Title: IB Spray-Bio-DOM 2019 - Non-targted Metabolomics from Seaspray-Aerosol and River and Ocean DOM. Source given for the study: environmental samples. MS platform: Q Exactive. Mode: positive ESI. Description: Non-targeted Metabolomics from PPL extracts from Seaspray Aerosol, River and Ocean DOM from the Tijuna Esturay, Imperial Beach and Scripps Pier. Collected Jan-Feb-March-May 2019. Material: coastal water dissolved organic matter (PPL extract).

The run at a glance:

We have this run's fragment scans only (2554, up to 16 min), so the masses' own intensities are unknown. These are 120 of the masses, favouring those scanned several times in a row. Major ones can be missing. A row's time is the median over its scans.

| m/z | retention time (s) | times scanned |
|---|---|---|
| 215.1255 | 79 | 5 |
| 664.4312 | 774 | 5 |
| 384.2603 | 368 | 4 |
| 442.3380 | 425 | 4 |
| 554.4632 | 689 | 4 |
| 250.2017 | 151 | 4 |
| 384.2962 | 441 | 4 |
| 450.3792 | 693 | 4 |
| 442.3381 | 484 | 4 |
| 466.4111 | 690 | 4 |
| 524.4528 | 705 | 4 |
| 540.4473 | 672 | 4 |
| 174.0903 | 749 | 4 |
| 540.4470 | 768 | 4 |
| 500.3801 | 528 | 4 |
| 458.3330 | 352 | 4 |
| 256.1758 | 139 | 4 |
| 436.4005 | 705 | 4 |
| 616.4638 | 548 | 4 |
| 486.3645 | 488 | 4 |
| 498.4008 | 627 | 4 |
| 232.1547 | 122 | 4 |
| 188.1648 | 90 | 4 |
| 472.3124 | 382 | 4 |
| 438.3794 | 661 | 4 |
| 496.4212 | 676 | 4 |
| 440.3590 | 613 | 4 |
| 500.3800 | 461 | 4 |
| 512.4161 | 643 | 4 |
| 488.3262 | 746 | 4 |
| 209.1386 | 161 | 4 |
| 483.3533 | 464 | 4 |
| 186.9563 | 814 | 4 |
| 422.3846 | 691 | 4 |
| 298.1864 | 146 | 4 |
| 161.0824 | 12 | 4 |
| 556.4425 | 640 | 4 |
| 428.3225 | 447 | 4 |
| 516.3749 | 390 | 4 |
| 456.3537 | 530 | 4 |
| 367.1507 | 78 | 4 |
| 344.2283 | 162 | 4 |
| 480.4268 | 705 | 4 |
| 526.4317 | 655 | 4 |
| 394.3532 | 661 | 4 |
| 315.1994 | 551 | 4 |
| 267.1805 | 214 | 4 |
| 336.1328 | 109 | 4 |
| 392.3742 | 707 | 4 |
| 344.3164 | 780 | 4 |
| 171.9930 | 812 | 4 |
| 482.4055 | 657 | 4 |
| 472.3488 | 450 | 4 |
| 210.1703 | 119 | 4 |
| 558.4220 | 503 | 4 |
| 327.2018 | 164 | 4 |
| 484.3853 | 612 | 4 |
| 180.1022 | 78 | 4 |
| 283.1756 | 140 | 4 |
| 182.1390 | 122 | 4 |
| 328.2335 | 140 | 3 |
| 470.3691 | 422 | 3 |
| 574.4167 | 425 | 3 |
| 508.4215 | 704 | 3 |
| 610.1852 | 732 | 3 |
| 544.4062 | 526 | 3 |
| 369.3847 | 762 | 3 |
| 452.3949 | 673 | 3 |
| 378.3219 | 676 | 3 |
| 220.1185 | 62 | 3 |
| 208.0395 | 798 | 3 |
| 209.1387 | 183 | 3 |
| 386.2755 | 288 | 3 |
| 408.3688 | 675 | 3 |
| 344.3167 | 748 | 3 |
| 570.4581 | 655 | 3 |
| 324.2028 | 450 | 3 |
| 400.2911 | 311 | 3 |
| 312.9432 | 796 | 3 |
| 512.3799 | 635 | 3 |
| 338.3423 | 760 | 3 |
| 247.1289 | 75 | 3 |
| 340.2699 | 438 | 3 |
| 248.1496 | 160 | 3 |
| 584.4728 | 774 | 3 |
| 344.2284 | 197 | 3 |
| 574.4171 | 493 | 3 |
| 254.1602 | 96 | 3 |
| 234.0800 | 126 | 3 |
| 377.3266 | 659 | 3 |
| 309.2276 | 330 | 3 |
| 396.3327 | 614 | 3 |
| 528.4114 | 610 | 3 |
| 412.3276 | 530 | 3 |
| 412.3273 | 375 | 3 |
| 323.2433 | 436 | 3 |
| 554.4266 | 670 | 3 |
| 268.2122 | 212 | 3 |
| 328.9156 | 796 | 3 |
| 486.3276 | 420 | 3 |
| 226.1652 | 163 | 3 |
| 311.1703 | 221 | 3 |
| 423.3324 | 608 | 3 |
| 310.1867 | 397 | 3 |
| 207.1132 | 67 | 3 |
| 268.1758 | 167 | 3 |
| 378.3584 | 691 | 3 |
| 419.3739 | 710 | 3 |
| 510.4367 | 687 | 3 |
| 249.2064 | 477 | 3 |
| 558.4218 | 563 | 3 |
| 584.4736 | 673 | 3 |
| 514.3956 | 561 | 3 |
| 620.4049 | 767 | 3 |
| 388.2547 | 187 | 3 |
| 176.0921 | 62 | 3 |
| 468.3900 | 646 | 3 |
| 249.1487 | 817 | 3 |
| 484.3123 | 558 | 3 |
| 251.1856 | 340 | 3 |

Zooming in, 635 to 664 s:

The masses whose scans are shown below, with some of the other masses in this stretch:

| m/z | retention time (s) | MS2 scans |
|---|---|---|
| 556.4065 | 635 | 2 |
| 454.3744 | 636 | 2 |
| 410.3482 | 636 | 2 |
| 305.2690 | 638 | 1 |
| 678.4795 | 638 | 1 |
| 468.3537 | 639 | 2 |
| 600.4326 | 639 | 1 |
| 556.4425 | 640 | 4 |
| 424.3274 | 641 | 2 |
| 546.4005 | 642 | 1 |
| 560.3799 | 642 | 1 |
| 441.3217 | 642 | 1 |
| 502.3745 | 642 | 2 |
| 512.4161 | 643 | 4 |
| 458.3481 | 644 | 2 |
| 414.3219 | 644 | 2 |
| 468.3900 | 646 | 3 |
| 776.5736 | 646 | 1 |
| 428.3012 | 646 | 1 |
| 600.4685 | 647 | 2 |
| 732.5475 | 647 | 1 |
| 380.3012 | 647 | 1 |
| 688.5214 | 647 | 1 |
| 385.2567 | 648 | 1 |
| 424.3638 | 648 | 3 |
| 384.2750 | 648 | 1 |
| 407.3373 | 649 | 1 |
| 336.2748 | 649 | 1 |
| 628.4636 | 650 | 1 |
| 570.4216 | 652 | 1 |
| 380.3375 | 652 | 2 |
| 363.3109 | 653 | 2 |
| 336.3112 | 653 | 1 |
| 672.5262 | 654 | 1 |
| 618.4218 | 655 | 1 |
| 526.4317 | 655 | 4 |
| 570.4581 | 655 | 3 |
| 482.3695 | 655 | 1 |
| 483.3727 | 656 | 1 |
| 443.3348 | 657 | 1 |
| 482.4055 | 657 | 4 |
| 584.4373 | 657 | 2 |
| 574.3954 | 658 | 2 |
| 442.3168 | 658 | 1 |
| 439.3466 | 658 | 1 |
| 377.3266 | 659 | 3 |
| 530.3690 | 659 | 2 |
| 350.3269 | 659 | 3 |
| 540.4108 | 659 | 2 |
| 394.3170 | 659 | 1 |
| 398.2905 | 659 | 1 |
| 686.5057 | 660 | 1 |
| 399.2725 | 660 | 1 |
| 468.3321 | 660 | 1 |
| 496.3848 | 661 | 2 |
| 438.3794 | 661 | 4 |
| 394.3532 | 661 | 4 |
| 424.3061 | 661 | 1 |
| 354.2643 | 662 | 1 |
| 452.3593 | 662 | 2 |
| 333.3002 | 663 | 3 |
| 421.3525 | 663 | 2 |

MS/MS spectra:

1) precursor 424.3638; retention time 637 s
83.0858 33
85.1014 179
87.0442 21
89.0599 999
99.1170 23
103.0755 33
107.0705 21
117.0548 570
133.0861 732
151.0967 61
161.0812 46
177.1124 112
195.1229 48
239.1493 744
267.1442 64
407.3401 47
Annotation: Likely Laureth-5, CCCCCCCCCCCCOCCOCCOCCOCCOCCO or a close isomer (C22H46O6, [M+NH4]+). Class: Organooxygen compounds.
Peak formulas, by exact mass: 239.1493 C10H23O6+ | 195.1229 C8H19O5+ | 161.0812 C7H13O4+ | 151.0967 C6H15O4+ | 117.0548 C5H9O3+ | 85.1014 C6H13+
Structure candidates for C22H46O6 [M+NH4]+, most likely first: 0.48 Laureth-5, CCCCCCCCCCCCOCCOCCOCCOCCOCCO | 0.04 CCCCCCCC(C)CCCOCCOCCOCCOCCOCCO | 0.03 CCCCCCC(C)CCCCOCCOCCOCCOCCOCCO | 0.45 other

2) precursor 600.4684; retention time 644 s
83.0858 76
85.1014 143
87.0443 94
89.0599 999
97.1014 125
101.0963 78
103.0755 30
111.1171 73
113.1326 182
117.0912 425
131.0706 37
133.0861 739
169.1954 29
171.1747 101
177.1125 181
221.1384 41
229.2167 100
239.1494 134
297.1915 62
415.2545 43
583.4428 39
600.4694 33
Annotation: Ion C30H66NO10+, likely [M+NH4]+ of C30H62O10; structure open. Class: Organooxygen compounds.
Peak formulas, by exact mass: 600.4694 C30H66NO10+ precursor | 415.2545 C18H39O10+ | 297.1915 C13H29O7+ | 239.1494 C10H23O6+ | 229.2167 C14H29O2+ | 221.1384 C10H21O5+ | 177.1125 C8H17O4+ | 171.1747 C11H23O+ | 117.0912 C6H13O2+ | 113.1326 C8H17+ | 111.1171 C8H15+ | 101.0963 C6H13O+ | 97.1014 C7H13+ | 89.0599 C4H9O2+ | 87.0443 C4H7O2+ | 85.1014 C6H13+ | 83.0858 C6H11+
Structure candidates for C30H62O10 [M+NH4]+, most likely first: 0.21 CCCCCCCCOCC(C)OCC(C)OCC(C)OCC(C)OCCOCCOCCOCCOCCO (in silico) | 0.79 other

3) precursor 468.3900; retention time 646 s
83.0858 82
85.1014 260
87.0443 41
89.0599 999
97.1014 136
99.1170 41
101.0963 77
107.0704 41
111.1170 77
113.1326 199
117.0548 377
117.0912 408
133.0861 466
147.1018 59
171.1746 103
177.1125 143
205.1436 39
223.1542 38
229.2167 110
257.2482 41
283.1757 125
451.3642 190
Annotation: Ion C24H54NO7+, likely [M+NH4]+ of C24H50O7; structure open. Class: Organooxygen compounds.
Peak formulas, by exact mass: 451.3642 C24H51O7+ | 283.1757 C12H27O7+ | 257.2482 C16H33O2+ | 229.2167 C14H29O2+ | 171.1746 C11H23O+ | 147.1018 C7H15O3+ | 117.0912 C6H13O2+ | 117.0548 C5H9O3+ | 113.1326 C8H17+ | 111.1170 C8H15+ | 107.0704 C4H11O3+ | 101.0963 C6H13O+ | 99.1170 C7H15+ | 97.1014 C7H13+ | 87.0443 C4H7O2+ | 85.1014 C6H13+ | 83.0858 C6H11+
Structure candidates for C24H50O7 [M+NH4]+, most likely first: 0.12 CCCCCCCCOCC(C)OCC(C)OCC(C)OCC(C)OCCOCCO (in silico) | 0.04 Hexaethylene glycol monododecyl ether, CCCCCCCCCCCCOCCOCCOCCOCCOCCOCCO | 0.84 other

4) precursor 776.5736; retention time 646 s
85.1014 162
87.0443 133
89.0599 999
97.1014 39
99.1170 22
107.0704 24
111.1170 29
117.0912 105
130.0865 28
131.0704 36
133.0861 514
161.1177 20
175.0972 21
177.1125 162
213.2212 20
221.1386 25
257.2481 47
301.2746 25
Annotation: Ion C38H82NO14+, likely [M+NH4]+ of C38H78O14; structure open. Class: Organooxygen compounds.
Peak formulas, by exact mass: 257.2481 C16H33O2+ | 177.1125 C8H17O4+ | 117.0912 C6H13O2+ | 89.0599 C4H9O2+ | 87.0443 C4H7O2+ | 85.1014 C6H13+

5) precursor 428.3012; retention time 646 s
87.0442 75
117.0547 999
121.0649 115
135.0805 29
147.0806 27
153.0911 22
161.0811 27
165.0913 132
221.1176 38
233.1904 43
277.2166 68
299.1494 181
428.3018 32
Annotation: The ion is C23H42NO6+. Class: Benzene and substituted derivatives.
Peak formulas, by exact mass: 428.3018 C23H42NO6+ precursor | 299.1494 C15H23O6+ | 277.2166 C18H29O2+ | 233.1904 C16H25O+ | 165.0913 C10H13O2+ | 121.0649 C8H9O+ | 117.0547 C5H9O3+ | 87.0442 C4H7O2+

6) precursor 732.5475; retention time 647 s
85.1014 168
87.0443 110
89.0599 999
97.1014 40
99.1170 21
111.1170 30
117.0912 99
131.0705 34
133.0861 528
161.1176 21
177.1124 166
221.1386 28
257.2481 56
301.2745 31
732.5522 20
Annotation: Tentatively CCCCCCCCCCCCOCCOCCOCCOCCOCCOCCOCCOCCOCCOCCOCCOCCO or a related isomer (C36H74O13, [M+NH4]+). Class: Organooxygen compounds.
Peak formulas, by exact mass: 732.5522 C36H78NO13+ precursor | 257.2481 C16H33O2+ | 177.1124 C8H17O4+ | 117.0912 C6H13O2+ | 89.0599 C4H9O2+ | 87.0443 C4H7O2+ | 85.1014 C6H13+

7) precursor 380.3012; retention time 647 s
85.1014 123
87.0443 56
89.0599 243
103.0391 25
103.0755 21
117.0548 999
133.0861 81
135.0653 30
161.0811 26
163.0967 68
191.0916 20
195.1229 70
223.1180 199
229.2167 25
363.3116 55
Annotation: Ion C19H42NO6+, likely [M+NH4]+ of C19H38O6; structure open.
Peak formulas, by exact mass: 223.1180 C9H19O6+ | 195.1229 C8H19O5+ | 163.0967 C7H15O4+ | 117.0548 C5H9O3+ | 89.0599 C4H9O2+ | 87.0443 C4H7O2+ | 85.1014 C6H13+
Structure candidates for C19H38O6 [M+NH4]+, most likely first: 0.46 methyl 2-[2-[2-(2-decoxyethoxy)ethoxy]ethoxy]acetate, CCCCCCCCCCOCCOCCOCCOCC(=O)OC | 0.54 other

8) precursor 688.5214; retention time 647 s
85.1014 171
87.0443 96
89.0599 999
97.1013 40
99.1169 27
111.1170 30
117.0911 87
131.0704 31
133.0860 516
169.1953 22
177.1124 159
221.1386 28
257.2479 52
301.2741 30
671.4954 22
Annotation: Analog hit: Polidocanol | CCCCCCCCCCCCOCCOCCOCCOCCOCCOCCOCCOCCOCCO | [M+NH4]+ | delta +88.0524 | +C4H8O2. That gives C34H70O12 ([M+NH4]+). The formula is firmer than the structure.
Peak formulas, by exact mass: 671.4954 C34H71O12+ | 301.2741 C18H37O3+ | 257.2479 C16H33O2+ | 221.1386 C10H21O5+ | 177.1124 C8H17O4+ | 169.1953 C12H25+ | 131.0704 C6H11O3+ | 117.0911 C6H13O2+ | 111.1170 C8H15+ | 99.1169 C7H15+ | 97.1013 C7H13+ | 89.0599 C4H9O2+ | 87.0443 C4H7O2+ | 85.1014 C6H13+

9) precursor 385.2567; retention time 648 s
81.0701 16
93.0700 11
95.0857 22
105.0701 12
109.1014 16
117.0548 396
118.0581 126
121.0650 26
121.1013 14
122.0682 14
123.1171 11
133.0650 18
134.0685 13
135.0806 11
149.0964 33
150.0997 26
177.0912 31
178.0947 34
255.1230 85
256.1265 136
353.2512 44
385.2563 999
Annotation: Elutes with scan 7, and the two masses fit one molecule, C19H38O6, as [M+NH4]+ there and [M+Na]+ here. The ion is then C19H38NaO6+.
Peak formulas, by exact mass: 385.2563 C19H38NaO6+ precursor | 177.0912 C11H13O2+ | 149.0964 C10H13O+ | 133.0650 C9H9O+ | 121.0650 C8H9O+ | 117.0548 C5H9O3+ | 109.1014 C8H13+ | 95.0857 C7H11+

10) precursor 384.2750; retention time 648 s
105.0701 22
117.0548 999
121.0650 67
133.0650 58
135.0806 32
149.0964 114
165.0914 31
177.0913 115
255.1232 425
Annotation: The ion is C21H38NO5+. Class: Benzene and substituted derivatives.
Peak formulas, by exact mass: 255.1232 C13H19O5+ | 177.0913 C11H13O2+ | 149.0964 C10H13O+ | 133.0650 C9H9O+ | 121.0650 C8H9O+ | 117.0548 C5H9O3+

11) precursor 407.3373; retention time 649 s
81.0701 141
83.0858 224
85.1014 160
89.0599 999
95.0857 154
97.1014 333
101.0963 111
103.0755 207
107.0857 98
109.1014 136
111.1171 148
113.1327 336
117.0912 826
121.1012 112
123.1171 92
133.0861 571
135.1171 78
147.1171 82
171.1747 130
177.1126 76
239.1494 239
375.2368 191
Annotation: Elutes with scan 1, and together they fit one molecule, C22H46O6, as [M+NH4]+ there and [M+H]+ here. The ion is then C22H47O6+.
Peak formulas, by exact mass: 239.1494 C10H23O6+ | 171.1747 C11H23O+ | 147.1171 C11H15+ | 135.1171 C10H15+ | 123.1171 C9H15+ | 121.1012 C9H13+ | 117.0912 C6H13O2+ | 113.1327 C8H17+ | 111.1171 C8H15+ | 109.1014 C8H13+ | 107.0857 C8H11+ | 103.0755 C5H11O2+ | 101.0963 C6H13O+ | 97.1014 C7H13+ | 95.0857 C7H11+ | 85.1014 C6H13+ | 83.0858 C6H11+ | 81.0701 C6H9+

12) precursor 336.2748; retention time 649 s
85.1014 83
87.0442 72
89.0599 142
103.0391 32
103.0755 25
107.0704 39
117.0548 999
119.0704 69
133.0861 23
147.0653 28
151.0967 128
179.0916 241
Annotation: Ion C17H38NO5+, likely [M+NH4]+ of C17H34O5; structure open.
Peak formulas, by exact mass: 179.0916 C7H15O5+ | 151.0967 C6H15O4+ | 119.0704 C5H11O3+ | 117.0548 C5H9O3+ | 87.0442 C4H7O2+ | 85.1014 C6H13+
Structure candidates for C17H34O5 [M+NH4]+, most likely first: 0.22 methyl 2-[2-(2-decoxyethoxy)ethoxy]acetate, CCCCCCCCCCOCCOCCOCC(=O)OC | 0.78 other

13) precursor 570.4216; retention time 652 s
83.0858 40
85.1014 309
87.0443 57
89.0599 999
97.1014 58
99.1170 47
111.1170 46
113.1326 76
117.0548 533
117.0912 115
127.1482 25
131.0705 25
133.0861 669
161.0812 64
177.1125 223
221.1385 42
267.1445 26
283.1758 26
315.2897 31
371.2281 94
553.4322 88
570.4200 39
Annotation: Ion C28H60NO10+, likely [M+NH4]+ of C28H56O10; structure open.
Peak formulas, by exact mass: 570.4200 C28H60NO10+ precursor | 371.2281 C16H35O9+ | 221.1385 C10H21O5+ | 177.1125 C8H17O4+ | 161.0812 C7H13O4+ | 117.0912 C6H13O2+ | 117.0548 C5H9O3+ | 113.1326 C8H17+ | 111.1170 C8H15+ | 99.1170 C7H15+ | 97.1014 C7H13+ | 89.0599 C4H9O2+ | 87.0443 C4H7O2+ | 85.1014 C6H13+

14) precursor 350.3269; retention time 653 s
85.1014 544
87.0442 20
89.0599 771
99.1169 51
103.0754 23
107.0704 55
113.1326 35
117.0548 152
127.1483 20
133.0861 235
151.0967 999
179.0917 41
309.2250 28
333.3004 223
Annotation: Ion C19H44NO4+, likely [M+NH4]+ of C19H40O4; structure open. Class: Organooxygen compounds.
Peak formulas, by exact mass: 333.3004 C19H41O4+ | 151.0967 C6H15O4+ | 117.0548 C5H9O3+ | 107.0704 C4H11O3+ | 99.1169 C7H15+ | 85.1014 C6H13+
Structure candidates for C19H40O4 [M+NH4]+, most likely first: 0.48 2-[2-(2-tridecoxyethoxy)ethoxy]ethanol, CCCCCCCCCCCCCOCCOCCOCCO | 0.52 other

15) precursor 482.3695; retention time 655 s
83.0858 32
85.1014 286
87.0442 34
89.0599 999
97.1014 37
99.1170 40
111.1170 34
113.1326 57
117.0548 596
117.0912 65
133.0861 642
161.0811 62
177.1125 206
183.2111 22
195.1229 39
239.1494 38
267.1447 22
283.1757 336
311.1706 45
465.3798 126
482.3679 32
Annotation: Ion C24H52NO8+, likely [M+NH4]+ of C24H48O8; structure open. Class: Carboxylic acids and derivatives.
Peak formulas, by exact mass: 482.3679 C24H52NO8+ precursor | 311.1706 C13H27O8+ | 283.1757 C12H27O7+ | 177.1125 C8H17O4+ | 161.0811 C7H13O4+ | 117.0912 C6H13O2+ | 117.0548 C5H9O3+ | 113.1326 C8H17+ | 99.1170 C7H15+ | 89.0599 C4H9O2+ | 85.1014 C6H13+
Structure candidates for C24H48O8 [M+NH4]+, most likely first: 0.17 CCCCCCCCCCCOCCOCCOCCOCCOCCOCC(=O)OC (in silico) | 0.83 other

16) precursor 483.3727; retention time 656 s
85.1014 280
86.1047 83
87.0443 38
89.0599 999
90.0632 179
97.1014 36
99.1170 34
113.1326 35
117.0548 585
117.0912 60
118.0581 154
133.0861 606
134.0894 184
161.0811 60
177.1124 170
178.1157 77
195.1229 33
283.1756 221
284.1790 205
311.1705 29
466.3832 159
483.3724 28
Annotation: Ion C24H52NO8+, likely [M+NH4]+ of C24H48O8; structure open. What was isolated is the M+1 isotope of that ion.

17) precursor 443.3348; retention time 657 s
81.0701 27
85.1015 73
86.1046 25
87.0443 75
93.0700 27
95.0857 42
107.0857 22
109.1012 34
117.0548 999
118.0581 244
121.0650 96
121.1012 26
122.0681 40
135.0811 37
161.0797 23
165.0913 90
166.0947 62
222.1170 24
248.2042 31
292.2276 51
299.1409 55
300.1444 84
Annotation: Ion C23H48NaO6+, likely [M+Na]+ of C23H48O6; structure open. Class: Organooxygen compounds. This ion alone may not settle the call.
Peak formulas, by exact mass: 165.0913 C10H13O2+ | 121.0650 C8H9O+ | 117.0548 C5H9O3+ | 95.0857 C7H11+ | 87.0443 C4H7O2+ | 85.1015 C6H13+

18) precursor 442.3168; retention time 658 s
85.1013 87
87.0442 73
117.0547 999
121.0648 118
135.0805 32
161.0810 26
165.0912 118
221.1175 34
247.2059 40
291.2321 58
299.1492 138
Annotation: The ion is C24H44NO6+. Class: Phenol ethers.
Peak formulas, by exact mass: 299.1492 C15H23O6+ | 291.2321 C19H31O2+ | 165.0912 C10H13O2+ | 121.0648 C8H9O+ | 117.0547 C5H9O3+ | 87.0442 C4H7O2+ | 85.1013 C6H13+

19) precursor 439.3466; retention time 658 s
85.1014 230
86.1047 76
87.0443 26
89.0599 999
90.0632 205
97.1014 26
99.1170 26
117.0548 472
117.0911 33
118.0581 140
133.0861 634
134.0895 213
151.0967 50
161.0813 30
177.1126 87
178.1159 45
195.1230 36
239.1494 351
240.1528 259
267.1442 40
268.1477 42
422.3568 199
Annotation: Ion C22H48NO7+, likely [M+NH4]+ of C22H44O7; structure open. What was isolated is the M+1 isotope of that ion.

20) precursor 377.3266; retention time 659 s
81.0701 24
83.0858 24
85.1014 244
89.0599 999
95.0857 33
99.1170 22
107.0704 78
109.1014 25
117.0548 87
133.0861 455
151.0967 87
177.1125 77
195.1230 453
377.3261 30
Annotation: Ion C21H45O5+, likely [M+H]+ of C21H44O5; structure open. Class: Organooxygen compounds.
Peak formulas, by exact mass: 377.3261 C21H45O5+ precursor | 195.1230 C8H19O5+ | 151.0967 C6H15O4+ | 117.0548 C5H9O3+ | 107.0704 C4H11O3+ | 85.1014 C6H13+
Structure candidates for C21H44O5 [M+H]+, most likely first: 0.43 2-[2-[2-(2-tridecoxyethoxy)ethoxy]ethoxy]ethanol, CCCCCCCCCCCCCOCCOCCOCCOCCO | 0.05 2-[2-[2-[2-(11-methyldodecoxy)ethoxy]ethoxy]ethoxy]ethanol, CC(C)CCCCCCCCCCOCCOCCOCCOCCO | 0.52 other

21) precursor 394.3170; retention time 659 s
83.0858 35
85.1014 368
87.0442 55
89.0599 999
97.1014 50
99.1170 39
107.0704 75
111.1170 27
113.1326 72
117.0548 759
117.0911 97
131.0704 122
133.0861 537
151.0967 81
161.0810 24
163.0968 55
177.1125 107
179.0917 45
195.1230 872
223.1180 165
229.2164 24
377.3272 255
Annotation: Ion C20H44NO6+, likely [M+NH4]+ of C20H40O6; structure open. Class: Carboxylic acids and derivatives.
Peak formulas, by exact mass: 223.1180 C9H19O6+ | 195.1230 C8H19O5+ | 179.0917 C7H15O5+ | 177.1125 C8H17O4+ | 163.0968 C7H15O4+ | 151.0967 C6H15O4+ | 131.0704 C6H11O3+ | 117.0911 C6H13O2+ | 117.0548 C5H9O3+ | 113.1326 C8H17+ | 107.0704 C4H11O3+ | 97.1014 C7H13+ | 89.0599 C4H9O2+ | 87.0442 C4H7O2+ | 85.1014 C6H13+
Structure candidates for C20H40O6 [M+NH4]+, most likely first: 0.12 CCCCCCCCCCCOCCOCCOCCOCC(=O)OC (in silico) | 0.88 other

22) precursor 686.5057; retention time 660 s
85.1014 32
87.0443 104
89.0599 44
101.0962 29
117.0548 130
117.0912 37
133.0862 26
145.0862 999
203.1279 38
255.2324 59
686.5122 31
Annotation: Ion C34H72NO12+, likely [M+NH4]+ of C34H68O12; structure open.
Peak formulas, by exact mass: 686.5122 C34H72NO12+ precursor | 255.2324 C16H31O2+ | 145.0862 C7H13O3+ | 117.0548 C5H9O3+ | 89.0599 C4H9O2+ | 87.0443 C4H7O2+

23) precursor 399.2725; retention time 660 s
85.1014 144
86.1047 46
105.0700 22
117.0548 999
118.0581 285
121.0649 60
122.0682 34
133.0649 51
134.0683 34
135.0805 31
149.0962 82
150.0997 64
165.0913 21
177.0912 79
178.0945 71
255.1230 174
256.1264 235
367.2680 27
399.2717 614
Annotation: Comes out with scan 21, and the two masses fit one molecule, C20H40O6, as [M+NH4]+ there and [M+Na]+ here. The ion is then C20H40NaO6+.
Peak formulas, by exact mass: 399.2717 C20H40NaO6+ precursor | 177.0912 C11H13O2+ | 149.0962 C10H13O+ | 133.0649 C9H9O+ | 121.0649 C8H9O+ | 117.0548 C5H9O3+ | 85.1014 C6H13+

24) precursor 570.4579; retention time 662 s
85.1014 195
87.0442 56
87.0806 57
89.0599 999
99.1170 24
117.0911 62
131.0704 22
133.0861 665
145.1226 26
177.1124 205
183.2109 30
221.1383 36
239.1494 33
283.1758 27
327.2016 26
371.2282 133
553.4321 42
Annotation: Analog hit: Polidocanol | CCCCCCCCCCCCOCCOCCOCCOCCOCCOCCOCCOCCOCCO | [M+NH4]+ | delta -30.0106 | -CH2O. Formula C29H60O9, [M+NH4]+. The formula is firmer than the structure.
Peak formulas, by exact mass: 553.4321 C29H61O9+ | 371.2282 C16H35O9+ | 327.2016 C14H31O8+ | 283.1758 C12H27O7+ | 239.1494 C10H23O6+ | 221.1383 C10H21O5+ | 183.2109 C13H27+ | 177.1124 C8H17O4+ | 131.0704 C6H11O3+ | 117.0911 C6H13O2+ | 99.1170 C7H15+ | 89.0599 C4H9O2+ | 87.0806 C5H11O+ | 87.0442 C4H7O2+ | 85.1014 C6H13+

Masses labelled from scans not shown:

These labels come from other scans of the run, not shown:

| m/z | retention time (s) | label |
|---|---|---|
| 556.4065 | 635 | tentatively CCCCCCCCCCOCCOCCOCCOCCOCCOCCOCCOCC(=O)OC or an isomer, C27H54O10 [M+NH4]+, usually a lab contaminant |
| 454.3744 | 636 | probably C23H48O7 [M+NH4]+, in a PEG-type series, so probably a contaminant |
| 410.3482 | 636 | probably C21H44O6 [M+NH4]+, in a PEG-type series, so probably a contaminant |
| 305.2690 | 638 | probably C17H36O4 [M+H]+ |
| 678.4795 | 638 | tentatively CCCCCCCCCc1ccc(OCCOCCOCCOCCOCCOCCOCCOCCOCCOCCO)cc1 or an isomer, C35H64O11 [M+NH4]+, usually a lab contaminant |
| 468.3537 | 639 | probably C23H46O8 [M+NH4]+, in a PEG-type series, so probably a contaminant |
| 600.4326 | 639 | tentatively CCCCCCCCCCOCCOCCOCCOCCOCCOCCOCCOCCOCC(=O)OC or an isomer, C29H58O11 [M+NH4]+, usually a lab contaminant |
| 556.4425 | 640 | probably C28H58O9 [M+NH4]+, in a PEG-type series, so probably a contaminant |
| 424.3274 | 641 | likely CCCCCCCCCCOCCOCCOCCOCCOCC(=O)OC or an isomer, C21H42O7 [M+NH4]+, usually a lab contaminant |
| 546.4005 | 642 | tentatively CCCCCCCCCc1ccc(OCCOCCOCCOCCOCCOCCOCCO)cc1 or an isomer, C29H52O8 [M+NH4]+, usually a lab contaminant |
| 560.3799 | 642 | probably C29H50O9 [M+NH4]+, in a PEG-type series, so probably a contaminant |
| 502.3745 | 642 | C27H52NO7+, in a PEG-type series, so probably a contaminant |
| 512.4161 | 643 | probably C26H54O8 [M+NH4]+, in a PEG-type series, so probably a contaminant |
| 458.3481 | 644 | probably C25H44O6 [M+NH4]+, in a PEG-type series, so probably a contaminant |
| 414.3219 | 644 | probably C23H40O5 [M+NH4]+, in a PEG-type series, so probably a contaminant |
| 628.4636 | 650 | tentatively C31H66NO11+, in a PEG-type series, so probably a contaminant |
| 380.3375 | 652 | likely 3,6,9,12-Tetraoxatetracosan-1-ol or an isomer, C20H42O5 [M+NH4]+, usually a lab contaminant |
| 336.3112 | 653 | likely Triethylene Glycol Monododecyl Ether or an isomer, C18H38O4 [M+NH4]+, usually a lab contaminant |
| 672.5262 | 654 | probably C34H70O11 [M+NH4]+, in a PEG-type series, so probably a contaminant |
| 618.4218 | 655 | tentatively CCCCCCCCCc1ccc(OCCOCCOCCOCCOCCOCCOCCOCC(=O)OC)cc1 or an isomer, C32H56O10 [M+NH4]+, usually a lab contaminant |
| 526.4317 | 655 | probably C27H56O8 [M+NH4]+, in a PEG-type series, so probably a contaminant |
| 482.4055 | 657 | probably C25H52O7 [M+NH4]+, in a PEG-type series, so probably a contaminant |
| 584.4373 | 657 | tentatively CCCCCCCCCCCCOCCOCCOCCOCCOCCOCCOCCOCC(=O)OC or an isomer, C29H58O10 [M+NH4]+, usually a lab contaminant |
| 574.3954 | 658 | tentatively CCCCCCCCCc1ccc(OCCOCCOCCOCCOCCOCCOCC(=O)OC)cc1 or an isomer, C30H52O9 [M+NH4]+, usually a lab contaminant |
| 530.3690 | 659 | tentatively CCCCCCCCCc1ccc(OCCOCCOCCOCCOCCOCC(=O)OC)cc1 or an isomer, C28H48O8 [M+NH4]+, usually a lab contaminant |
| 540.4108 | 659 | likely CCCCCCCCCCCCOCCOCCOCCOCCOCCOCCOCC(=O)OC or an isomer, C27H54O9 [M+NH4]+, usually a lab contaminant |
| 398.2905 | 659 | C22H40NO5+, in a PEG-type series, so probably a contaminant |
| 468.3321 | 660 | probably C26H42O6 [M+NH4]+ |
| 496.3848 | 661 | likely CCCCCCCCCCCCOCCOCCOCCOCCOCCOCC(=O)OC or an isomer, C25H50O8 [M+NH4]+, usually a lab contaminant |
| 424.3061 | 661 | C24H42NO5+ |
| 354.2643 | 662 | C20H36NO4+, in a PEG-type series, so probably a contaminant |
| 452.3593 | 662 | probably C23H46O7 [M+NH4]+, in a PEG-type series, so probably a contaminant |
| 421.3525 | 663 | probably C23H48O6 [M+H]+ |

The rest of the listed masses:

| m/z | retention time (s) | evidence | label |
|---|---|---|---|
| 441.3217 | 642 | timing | probably [M+H]+ of the molecule that gives 458.3481 (C25H44O6), in a PEG-type series, so probably a contaminant |
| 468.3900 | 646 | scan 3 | probably C24H50O7 [M+NH4]+, in a PEG-type series, so probably a contaminant |
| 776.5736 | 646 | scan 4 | probably C38H78O14 [M+NH4]+, in a PEG-type series, so probably a contaminant |
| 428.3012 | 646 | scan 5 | C23H42NO6+, in a PEG-type series, so probably a contaminant |
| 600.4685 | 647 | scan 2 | probably C30H62O10 [M+NH4]+, in a PEG-type series, so probably a contaminant |
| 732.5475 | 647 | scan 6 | tentatively CCCCCCCCCCCCOCCOCCOCCOCCOCCOCCOCCOCCOCCOCCOCCOCCO or an isomer, C36H74O13 [M+NH4]+, usually a lab contaminant |
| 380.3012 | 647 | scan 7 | probably C19H38O6 [M+NH4]+, in a PEG-type series, so probably a contaminant |
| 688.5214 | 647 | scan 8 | probably C34H70O12 [M+NH4]+, in a PEG-type series, so probably a contaminant |
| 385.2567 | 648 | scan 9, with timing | probably [M+Na]+ of the molecule that gives 380.3012 (C19H38O6), in a PEG-type series, so probably a contaminant |
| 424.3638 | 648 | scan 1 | likely Laureth-5 or an isomer, C22H46O6 [M+NH4]+, usually a lab contaminant |
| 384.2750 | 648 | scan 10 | C21H38NO5+, in a PEG-type series, so probably a contaminant |
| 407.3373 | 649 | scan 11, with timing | probably [M+H]+ of the molecule that gives 424.3638 (likely Laureth-5 or an isomer), usually a lab contaminant |
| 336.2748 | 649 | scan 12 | probably C17H34O5 [M+NH4]+, in a PEG-type series, so probably a contaminant |
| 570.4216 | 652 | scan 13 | probably C28H56O10 [M+NH4]+, in a PEG-type series, so probably a contaminant |
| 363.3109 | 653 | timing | probably [M+H]+ of the molecule that gives 380.3375 (likely 3,6,9,12-Tetraoxatetracosan-1-ol or an isomer), usually a lab contaminant |
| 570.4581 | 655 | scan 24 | probably C29H60O9 [M+NH4]+, in a PEG-type series, so probably a contaminant |
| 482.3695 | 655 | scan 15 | probably C24H48O8 [M+NH4]+, in a PEG-type series, so probably a contaminant |
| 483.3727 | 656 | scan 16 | perhaps an isotope peak of C24H52NO8+ |
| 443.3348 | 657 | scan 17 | probably C23H48O6 [M+Na]+ |
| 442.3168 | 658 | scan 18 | C24H44NO6+, in a PEG-type series, so probably a contaminant |
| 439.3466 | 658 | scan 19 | perhaps an isotope peak of C22H48NO7+ |
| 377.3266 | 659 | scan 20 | probably C21H44O5 [M+H]+ |
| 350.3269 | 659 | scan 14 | probably C19H40O4 [M+NH4]+, in a PEG-type series, so probably a contaminant |
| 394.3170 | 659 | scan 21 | probably C20H40O6 [M+NH4]+, in a PEG-type series, so probably a contaminant |
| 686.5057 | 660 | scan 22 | probably C34H68O12 [M+NH4]+, in a PEG-type series, so probably a contaminant |
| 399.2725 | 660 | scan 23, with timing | probably [M+Na]+ of the molecule that gives 394.3170 (C20H40O6), in a PEG-type series, so probably a contaminant |
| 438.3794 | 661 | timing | probably [M+NH4]+ of the molecule that gives 443.3348 (C23H48O6) |
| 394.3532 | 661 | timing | probably [M+NH4]+ of the molecule that gives 377.3266 (C21H44O5) |
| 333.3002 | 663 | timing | probably [M+H]+ of the molecule that gives 350.3269 (C19H40O4), in a PEG-type series, so probably a contaminant |

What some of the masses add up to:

- At 644 s, 2 masses probably come from one molecule, C25H44O6, in a PEG-type series, so probably a contaminant: 458.3481 [M+NH4]+ and 441.3217 [M+H]+.
- At 647 s, 2 masses probably come from one molecule, C19H38O6, in a PEG-type series, so probably a contaminant: 380.3012 [M+NH4]+ and 385.2567 [M+Na]+.
- At 648 s, 2 masses probably come from one molecule, likely Laureth-5 or an isomer (C22H46O6), usually a lab contaminant: 424.3638 [M+NH4]+ and 407.3373 [M+H]+.
- At 652 s, 2 masses probably come from one molecule, likely 3,6,9,12-Tetraoxatetracosan-1-ol or an isomer (C20H42O5), usually a lab contaminant: 380.3375 [M+NH4]+ and 363.3109 [M+H]+.
- At 657 s, 2 masses probably come from one molecule, C23H48O6: 443.3348 [M+Na]+ and 438.3794 [M+NH4]+.
- At 659 s, 2 masses probably come from one molecule, C21H44O5: 377.3266 [M+H]+ and 394.3532 [M+NH4]+.
- At 659 s, 2 masses probably come from one molecule, C19H40O4, in a PEG-type series, so probably a contaminant: 350.3269 [M+NH4]+ and 333.3002 [M+H]+.
- At 659 s, 2 masses probably come from one molecule, C20H40O6, in a PEG-type series, so probably a contaminant: 394.3170 [M+NH4]+ and 399.2725 [M+Na]+.